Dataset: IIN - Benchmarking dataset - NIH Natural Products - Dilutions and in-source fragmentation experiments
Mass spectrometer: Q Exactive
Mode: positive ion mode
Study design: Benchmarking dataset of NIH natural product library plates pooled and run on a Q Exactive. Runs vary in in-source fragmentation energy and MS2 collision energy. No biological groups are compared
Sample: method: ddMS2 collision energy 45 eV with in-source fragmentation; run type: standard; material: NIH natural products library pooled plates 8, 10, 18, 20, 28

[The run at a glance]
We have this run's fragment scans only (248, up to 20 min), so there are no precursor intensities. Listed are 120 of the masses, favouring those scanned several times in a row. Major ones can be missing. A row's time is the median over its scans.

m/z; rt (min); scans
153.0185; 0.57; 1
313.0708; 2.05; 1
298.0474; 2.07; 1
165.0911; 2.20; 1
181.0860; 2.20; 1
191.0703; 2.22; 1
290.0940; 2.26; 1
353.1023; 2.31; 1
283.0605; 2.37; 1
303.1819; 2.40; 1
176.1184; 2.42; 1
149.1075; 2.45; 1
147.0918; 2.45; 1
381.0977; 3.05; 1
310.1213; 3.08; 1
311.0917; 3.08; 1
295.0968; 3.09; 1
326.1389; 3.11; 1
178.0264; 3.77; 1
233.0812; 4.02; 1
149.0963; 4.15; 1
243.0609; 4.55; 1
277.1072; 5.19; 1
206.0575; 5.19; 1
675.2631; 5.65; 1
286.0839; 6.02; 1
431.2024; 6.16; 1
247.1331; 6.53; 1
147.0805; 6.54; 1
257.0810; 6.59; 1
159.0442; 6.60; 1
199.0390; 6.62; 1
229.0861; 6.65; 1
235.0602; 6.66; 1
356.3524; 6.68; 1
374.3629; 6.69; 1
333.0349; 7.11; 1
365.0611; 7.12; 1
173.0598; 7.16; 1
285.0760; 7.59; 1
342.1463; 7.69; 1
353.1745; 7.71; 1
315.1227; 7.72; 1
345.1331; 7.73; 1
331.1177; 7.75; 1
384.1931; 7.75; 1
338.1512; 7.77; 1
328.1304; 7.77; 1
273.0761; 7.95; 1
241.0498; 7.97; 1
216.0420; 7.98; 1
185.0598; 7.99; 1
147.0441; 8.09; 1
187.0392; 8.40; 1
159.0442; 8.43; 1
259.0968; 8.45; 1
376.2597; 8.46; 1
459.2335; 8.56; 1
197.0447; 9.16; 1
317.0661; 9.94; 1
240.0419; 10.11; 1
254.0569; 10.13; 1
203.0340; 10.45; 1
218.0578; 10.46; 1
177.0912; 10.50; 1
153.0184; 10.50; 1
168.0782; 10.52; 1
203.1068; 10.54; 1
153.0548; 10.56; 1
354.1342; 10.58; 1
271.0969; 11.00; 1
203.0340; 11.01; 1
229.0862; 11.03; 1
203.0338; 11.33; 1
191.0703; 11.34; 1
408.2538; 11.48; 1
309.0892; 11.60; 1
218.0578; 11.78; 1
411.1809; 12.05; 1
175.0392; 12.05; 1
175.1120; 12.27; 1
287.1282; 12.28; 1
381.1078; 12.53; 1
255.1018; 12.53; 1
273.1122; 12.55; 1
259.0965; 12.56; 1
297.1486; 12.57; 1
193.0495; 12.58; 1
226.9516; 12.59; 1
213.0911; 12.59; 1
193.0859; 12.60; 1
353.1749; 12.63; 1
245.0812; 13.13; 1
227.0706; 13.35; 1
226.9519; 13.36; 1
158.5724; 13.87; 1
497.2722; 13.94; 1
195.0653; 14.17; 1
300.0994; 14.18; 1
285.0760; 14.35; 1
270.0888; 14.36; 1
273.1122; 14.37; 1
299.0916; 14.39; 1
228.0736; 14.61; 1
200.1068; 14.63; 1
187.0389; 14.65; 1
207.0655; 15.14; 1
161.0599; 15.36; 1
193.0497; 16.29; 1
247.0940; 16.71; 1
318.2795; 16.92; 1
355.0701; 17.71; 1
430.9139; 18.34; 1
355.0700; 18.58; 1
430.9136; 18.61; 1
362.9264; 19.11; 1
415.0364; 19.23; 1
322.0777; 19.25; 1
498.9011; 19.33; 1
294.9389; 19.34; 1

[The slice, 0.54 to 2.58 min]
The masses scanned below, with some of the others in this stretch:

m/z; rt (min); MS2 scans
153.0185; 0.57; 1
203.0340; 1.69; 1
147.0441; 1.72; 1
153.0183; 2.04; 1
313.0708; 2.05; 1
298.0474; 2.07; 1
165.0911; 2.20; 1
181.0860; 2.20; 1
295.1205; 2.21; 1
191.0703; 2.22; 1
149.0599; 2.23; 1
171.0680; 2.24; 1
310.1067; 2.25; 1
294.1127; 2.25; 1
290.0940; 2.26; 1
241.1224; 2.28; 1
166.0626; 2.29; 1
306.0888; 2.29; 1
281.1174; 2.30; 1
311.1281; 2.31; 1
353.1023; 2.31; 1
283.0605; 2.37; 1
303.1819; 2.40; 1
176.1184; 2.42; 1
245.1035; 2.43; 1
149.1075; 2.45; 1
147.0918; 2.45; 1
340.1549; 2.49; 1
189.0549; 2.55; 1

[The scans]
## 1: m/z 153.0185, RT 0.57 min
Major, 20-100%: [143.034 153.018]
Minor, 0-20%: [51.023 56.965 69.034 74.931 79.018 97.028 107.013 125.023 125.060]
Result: The ion is C7H5O4+.
Peaks: 79.018 C5H3O+ (loss of C2H2O3); 97.028 C5H5O2+ (loss of C2O2); 125.023 C6H5O3+ (loss of CO); 153.018 C7H5O4+ (precursor)

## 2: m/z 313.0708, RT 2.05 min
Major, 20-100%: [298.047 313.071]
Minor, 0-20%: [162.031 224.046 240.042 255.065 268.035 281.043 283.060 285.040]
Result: Tentatively Maxima isoflavone G, COc1cc2c(cc1-c1coc3cc(O)ccc3c1=O)OCO2 (C17H12O6, [M+H]+). Likely class: Isoflavonoids.
Chance of each structure for C17H12O6 [M+H]+: Maxima isoflavone G, COc1cc2c(cc1-c1coc3cc(O)ccc3c1=O)OCO2 (0.70); something else (0.30)
Peaks: 162.031 C9H6O3+•; 255.065 C15H11O4+ (loss of C2H2O2); 283.060 C16H11O5+ (loss of CH2O); 298.047 C16H10O6+•; 313.071 C17H13O6+ (precursor)

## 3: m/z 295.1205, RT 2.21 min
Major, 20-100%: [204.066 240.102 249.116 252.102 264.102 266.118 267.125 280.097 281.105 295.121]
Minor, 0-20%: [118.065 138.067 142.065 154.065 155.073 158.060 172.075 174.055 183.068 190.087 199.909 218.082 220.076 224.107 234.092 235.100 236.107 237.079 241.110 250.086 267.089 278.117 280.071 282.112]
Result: Candidate ion formulas, none certain: C15H20ClN2O2+, score 0.72. If right, neutral C15H19ClN2O2, [M+H]+. Assuming C15H20ClN2O2+: assigned product ions: 281.105 C14H18ClN2O2+, 267.125 C14H20ClN2O+, 267.089 C13H16ClN2O2+, 249.116 C14H18ClN2+, 241.110 C12H18ClN2O+, 237.079 C12H14ClN2O+, 235.100 C13H16ClN2+, 190.087 C11H12NO2+, 183.068 C9H12ClN2+, 174.055 C10H8NO2+, 172.075 C11H10NO+, 158.060 C10H8NO+, 154.065 C11H8N+, 142.065 C10H8N+, 118.065 C8H8N+. Precursor loses CO to 267.125, C2H4 to 267.089, CH2O2 to 249.116, C2H4O2 to 235.100.

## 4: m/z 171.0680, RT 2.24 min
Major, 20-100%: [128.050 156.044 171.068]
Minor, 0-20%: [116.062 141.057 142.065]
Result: Likely calcium adduct ion: CaC5H13N3O+.

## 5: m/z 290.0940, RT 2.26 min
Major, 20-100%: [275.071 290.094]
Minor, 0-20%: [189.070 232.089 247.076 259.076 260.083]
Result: Candidate ion formulas, none certain: C16H17ClNO2+, score 0.89. If right, neutral C16H16ClNO2, [M+H]+. Assuming C16H17ClNO2+: peaks explained: 260.083 C15H15ClNO+, 232.089 C14H15ClN+. Precursor loses CH2O to 260.083.

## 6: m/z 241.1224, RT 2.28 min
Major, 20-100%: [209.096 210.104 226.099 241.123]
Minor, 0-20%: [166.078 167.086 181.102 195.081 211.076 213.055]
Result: The ion is C16H17O2+.
Peaks: 167.086 C13H11+ (loss of C3H6O2); 195.081 C14H11O+ (loss of C2H6O); 209.096 C15H13O+ (loss of CH4O); 210.104 C15H14O+•; 211.076 C14H11O2+ (loss of C2H6); 226.099 C15H14O2+•; 241.123 C16H17O2+ (precursor)

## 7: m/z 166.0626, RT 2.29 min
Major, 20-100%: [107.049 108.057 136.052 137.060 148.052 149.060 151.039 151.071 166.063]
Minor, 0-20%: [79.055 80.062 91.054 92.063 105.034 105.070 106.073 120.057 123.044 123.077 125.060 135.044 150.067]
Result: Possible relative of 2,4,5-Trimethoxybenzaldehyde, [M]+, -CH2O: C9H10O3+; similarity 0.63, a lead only. Candidate ion formulas, none certain: C5H13NO3P+, score 0.79. If right, neutral C5H12NO3P, [M+H]+. Precursor loses H2O to 148.052, CH2O to 136.052, CH2O2 to 120.057.

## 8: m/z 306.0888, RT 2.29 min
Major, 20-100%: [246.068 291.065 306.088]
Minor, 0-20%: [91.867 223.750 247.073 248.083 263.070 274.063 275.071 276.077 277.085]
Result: Likely formula C16H16ClNO3 ([M+H]+, ion C16H17ClNO3+).
Peaks: 246.068 C14H13ClNO+ (loss of C2H4O2); 248.083 C14H15ClNO+ (loss of C2H2O2); 263.070 C14H14ClNO2+•; 274.063 C15H13ClNO2+ (loss of CH4O); 275.071 C15H14ClNO2+•; 306.088 C16H17ClNO3+ (precursor)

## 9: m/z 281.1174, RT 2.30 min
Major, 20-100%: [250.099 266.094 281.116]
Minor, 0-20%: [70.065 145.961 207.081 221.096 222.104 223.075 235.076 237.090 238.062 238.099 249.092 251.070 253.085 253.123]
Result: The ion is C18H17O3+.
Peaks: 207.081 C15H11O+ (loss of C3H6O2); 221.096 C16H13O+ (loss of C2H4O2); 222.104 C16H14O+•; 223.075 C15H11O2+ (loss of C3H6O); 235.076 C16H11O2+ (loss of C2H6O); 238.062 C15H10O3+•; 238.099 C16H14O2+•; 249.092 C17H13O2+ (loss of CH4O); 250.099 C17H14O2+•; 251.070 C16H11O3+ (loss of C2H6); 253.085 C16H13O3+ (loss of C2H4); 253.123 C17H17O2+ (loss of CO); 266.094 C17H14O3+•; 281.116 C18H17O3+ (precursor)

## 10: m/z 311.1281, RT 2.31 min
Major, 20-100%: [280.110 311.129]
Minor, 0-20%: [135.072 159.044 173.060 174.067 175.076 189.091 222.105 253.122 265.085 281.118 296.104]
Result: The ion is C19H19O4+.
Peaks: 159.044 C10H7O2+ (loss of C9H12O2); 173.060 C11H9O2+ (loss of C8H10O2); 174.067 C11H10O2+•; 175.076 C11H11O2+ (loss of C8H8O2); 189.091 C12H13O2+ (loss of C7H6O2); 222.105 C16H14O+•; 253.122 C17H17O2+ (loss of C2H2O2); 265.085 C17H13O3+ (loss of C2H6O); 280.110 C18H16O3+•; 281.118 C18H17O3+ (loss of CH2O); 296.104 C18H16O4+•; 311.129 C19H19O4+ (precursor)

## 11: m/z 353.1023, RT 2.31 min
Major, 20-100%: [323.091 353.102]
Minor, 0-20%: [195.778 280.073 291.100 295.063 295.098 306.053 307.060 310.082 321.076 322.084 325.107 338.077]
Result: The ion is C20H17O6+.
Peaks: 280.073 C17H12O4+•; 295.098 C18H15O4+ (loss of C2H2O2); 307.060 C18H11O5+ (loss of C2H6O); 321.076 C19H13O5+ (loss of CH4O); 322.084 C19H14O5+•; 323.091 C19H15O5+ (loss of CH2O); 325.107 C19H17O5+ (loss of CO); 338.077 C19H14O6+•; 353.102 C20H17O6+ (precursor)

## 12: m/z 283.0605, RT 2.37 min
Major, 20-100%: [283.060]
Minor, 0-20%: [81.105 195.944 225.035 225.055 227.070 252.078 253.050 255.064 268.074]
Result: [M+H]+ of C16H10O5; a weak lead is Pseudobaptigenin, O=c1c(-c2ccc3c(c2)OCO3)coc2cc(O)ccc12 or something close to it. Likely class: Isoflavonoids.
Chance of each structure for C16H10O5 [M+H]+: Pseudobaptigenin, O=c1c(-c2ccc3c(c2)OCO3)coc2cc(O)ccc12 (0.21); 2-(1,3-benzodioxol-5-yl)-3-hydroxychromen-4-one, O=c1c(O)c(-c2ccc3c(c2)OCO3)oc2ccccc12 (0.03); Dehydromaackiain, Oc1ccc2c(c1)OCc1c-2oc2cc3c(cc12)OCO3 (0.03); something else (0.73)
Peaks: 225.055 C14H9O3+ (loss of C2H2O2); 227.070 C14H11O3+ (loss of C2O2); 253.050 C15H9O4+ (loss of CH2O); 283.060 C16H11O5+ (precursor)

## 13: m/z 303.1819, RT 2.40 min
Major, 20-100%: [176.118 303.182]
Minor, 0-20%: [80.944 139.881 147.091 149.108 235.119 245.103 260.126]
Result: Tentatively Aurantiamine, C=CC(C)(C)c1[nH]cnc1C=C1N=C(O)C(C(C)C)N=C1O (C16H22N4O2, [M+H]+). Likely class: Carboxylic acids and derivatives.
Chance of each structure for C16H22N4O2 [M+H]+: Aurantiamine, C=CC(C)(C)c1[nH]cnc1C=C1N=C(O)C(C(C)C)N=C1O (0.66); Viridamine, CC(C)=CCc1ncc(C=C2N=C(O)C(C(C)C)N=C2O)[nH]1 (0.12); something else (0.22)
Peaks: 147.091 C9H11N2+ (loss of C7H12N2O2); 149.108 C9H13N2+ (loss of C7H10N2O2); 176.118 C10H14N3+ (loss of C6H9NO2); 235.119 C11H15N4O2+ (loss of C5H8); 245.103 C12H13N4O2+ (loss of C4H10); 260.126 C13H16N4O2+•; 303.182 C16H23N4O2+ (precursor)

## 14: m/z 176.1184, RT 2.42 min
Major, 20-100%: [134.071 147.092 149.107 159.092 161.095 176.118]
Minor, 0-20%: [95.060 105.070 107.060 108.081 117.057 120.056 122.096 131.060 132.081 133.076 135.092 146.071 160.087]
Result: The ion is C10H14N3+.
Peaks: 105.070 C8H9+ (loss of C2H5N3); 107.060 C6H7N2+ (loss of C4H7N); 108.081 C7H10N+ (loss of C3H4N2); 120.056 C6H6N3+ (loss of C4H8); 122.096 C8H12N+ (loss of C2H2N2); 132.081 C9H10N+ (loss of CH4N2); 133.076 C8H9N2+ (loss of C2H5N); 134.071 C7H8N3+ (loss of C3H6); 135.092 C8H11N2+ (loss of C2H3N); 146.071 C8H8N3+ (loss of C2H6); 147.092 C9H11N2+ (loss of CH3N); 149.107 C9H13N2+ (loss of HCN); 159.092 C10H11N2+ (loss of NH3); 160.087 C9H10N3+ (loss of CH4); 161.095 C9H11N3+•; 176.118 C10H14N3+ (precursor)

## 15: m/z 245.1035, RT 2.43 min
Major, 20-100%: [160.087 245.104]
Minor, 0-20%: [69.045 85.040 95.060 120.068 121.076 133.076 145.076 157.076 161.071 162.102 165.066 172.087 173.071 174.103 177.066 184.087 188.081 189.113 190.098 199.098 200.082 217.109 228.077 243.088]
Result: Likely formula C12H12N4O2 ([M+H]+, ion C12H13N4O2+).
Peaks: 95.060 C5H7N2+ (loss of C7H6N2O2); 120.068 C7H8N2+•; 121.076 C7H9N2+ (loss of C5H4N2O2); 133.076 C8H9N2+ (loss of C4H4N2O2); 145.076 C9H9N2+ (loss of C3H4N2O2); 157.076 C10H9N2+ (loss of C2H4N2O2); 160.087 C9H10N3+ (loss of C3H3NO2); 161.071 C9H9N2O+ (loss of C3H4N2O); 162.102 C9H12N3+ (loss of C3HNO2); 165.066 C8H9N2O2+ (loss of C4H4N2); 172.087 C10H10N3+ (loss of C2H3NO2); 173.071 C10H9N2O+ (loss of C2H4N2O); 174.103 C10H12N3+ (loss of C2HNO2); 177.066 C9H9N2O2+ (loss of C3H4N2); 184.087 C11H10N3+ (loss of CH3NO2); 188.081 C10H10N3O+ (loss of C2H3NO); 189.113 C10H13N4+ (loss of C2O2); 199.098 C11H11N4+ (loss of CH2O2); 200.082 C11H10N3O+ (loss of CH3NO); 217.109 C11H13N4O+ (loss of CO); 228.077 C12H10N3O2+ (loss of NH3); 245.104 C12H13N4O2+ (precursor)

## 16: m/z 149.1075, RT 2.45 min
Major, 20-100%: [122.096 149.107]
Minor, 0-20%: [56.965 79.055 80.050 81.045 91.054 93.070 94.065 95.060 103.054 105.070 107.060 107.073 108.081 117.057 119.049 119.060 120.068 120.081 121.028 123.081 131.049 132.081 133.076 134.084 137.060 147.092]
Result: The ion is C9H13N2+.
Peaks: 80.050 C5H6N+ (loss of C4H7N); 81.045 C4H5N2+ (loss of C5H8); 91.054 C7H7+ (loss of C2H6N2); 93.070 C7H9+ (loss of C2H4N2); 94.065 C6H8N+ (loss of C3H5N); 95.060 C5H7N2+ (loss of C4H6); 103.054 C8H7+ (loss of CH6N2); 105.070 C8H9+ (loss of CH4N2); 107.060 C6H7N2+ (loss of C3H6); 107.073 C7H9N+•; 108.081 C7H10N+ (loss of C2H3N); 120.081 C8H10N+ (loss of CH3N); 122.096 C8H12N+ (loss of HCN); 132.081 C9H10N+ (loss of NH3); 133.076 C8H9N2+ (loss of CH4); 134.084 C8H10N2+•; 149.107 C9H13N2+ (precursor)

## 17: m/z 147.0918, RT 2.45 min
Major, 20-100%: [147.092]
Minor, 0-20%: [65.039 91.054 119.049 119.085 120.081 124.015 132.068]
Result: Best ion formula, uncertain: C9H11N2+.

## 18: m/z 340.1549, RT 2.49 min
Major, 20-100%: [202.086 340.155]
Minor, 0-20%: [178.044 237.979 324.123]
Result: [M+H]+ of C20H21NO4; a weak lead is papaverine, COc1ccc(Cc2nccc3cc(OC)c(OC)cc23)cc1OC or something close to it. Likely class: Isoquinolines and derivatives.
Chance of each structure for C20H21NO4 [M+H]+: papaverine, COc1ccc(Cc2nccc3cc(OC)c(OC)cc23)cc1OC (0.48); COc1ccc(Cc2cncc3cc(OC)c(OC)cc23)cc1OC (0.10); something else (0.42)
Peaks: 202.086 C12H12NO2+ (loss of C8H10O2); 324.123 C19H18NO4+ (loss of CH4); 340.155 C20H22NO4+ (precursor)

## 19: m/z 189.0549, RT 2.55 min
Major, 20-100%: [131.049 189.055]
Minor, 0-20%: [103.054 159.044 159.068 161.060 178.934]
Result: The ion is C11H9O3+.
Peaks: 103.054 C8H7+ (loss of C3H2O3); 131.049 C9H7O+ (loss of C2H2O2); 159.044 C10H7O2+ (loss of CH2O); 161.060 C10H9O2+ (loss of CO); 189.055 C11H9O3+ (precursor)

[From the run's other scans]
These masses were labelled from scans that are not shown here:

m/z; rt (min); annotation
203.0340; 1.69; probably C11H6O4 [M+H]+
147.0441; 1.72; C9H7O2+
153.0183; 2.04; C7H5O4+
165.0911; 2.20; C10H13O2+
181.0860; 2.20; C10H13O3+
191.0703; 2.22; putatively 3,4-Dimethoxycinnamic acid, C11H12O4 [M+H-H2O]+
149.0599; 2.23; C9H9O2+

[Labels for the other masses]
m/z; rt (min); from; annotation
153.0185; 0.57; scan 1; C7H5O4+
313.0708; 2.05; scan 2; tentatively Maxima isoflavone G, C17H12O6 [M+H]+
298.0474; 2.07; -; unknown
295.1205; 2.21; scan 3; unknown
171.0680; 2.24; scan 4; probably a calcium adduct ion
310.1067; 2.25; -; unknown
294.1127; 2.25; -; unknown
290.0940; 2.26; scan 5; unknown
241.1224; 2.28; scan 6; C16H17O2+
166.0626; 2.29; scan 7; unknown
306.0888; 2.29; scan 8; probably C16H16ClNO3 [M+H]+
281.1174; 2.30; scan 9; C18H17O3+
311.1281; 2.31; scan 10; C19H19O4+
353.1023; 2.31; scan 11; C20H17O6+
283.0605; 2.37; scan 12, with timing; tentatively Pseudobaptigenin or an isomer, C16H10O5 [M+H]+, though it may just be [M+K]+ of the molecule that gives 245.1035 (C12H12N4O2)
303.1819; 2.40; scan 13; tentatively Aurantiamine, C16H22N4O2 [M+H]+
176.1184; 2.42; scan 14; C10H14N3+
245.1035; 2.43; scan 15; probably C12H12N4O2 [M+H]+
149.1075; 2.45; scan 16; C9H13N2+
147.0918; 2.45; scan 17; tentatively C9H11N2+
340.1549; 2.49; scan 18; tentatively papaverine or an isomer, C20H21NO4 [M+H]+
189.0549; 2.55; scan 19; C11H9O3+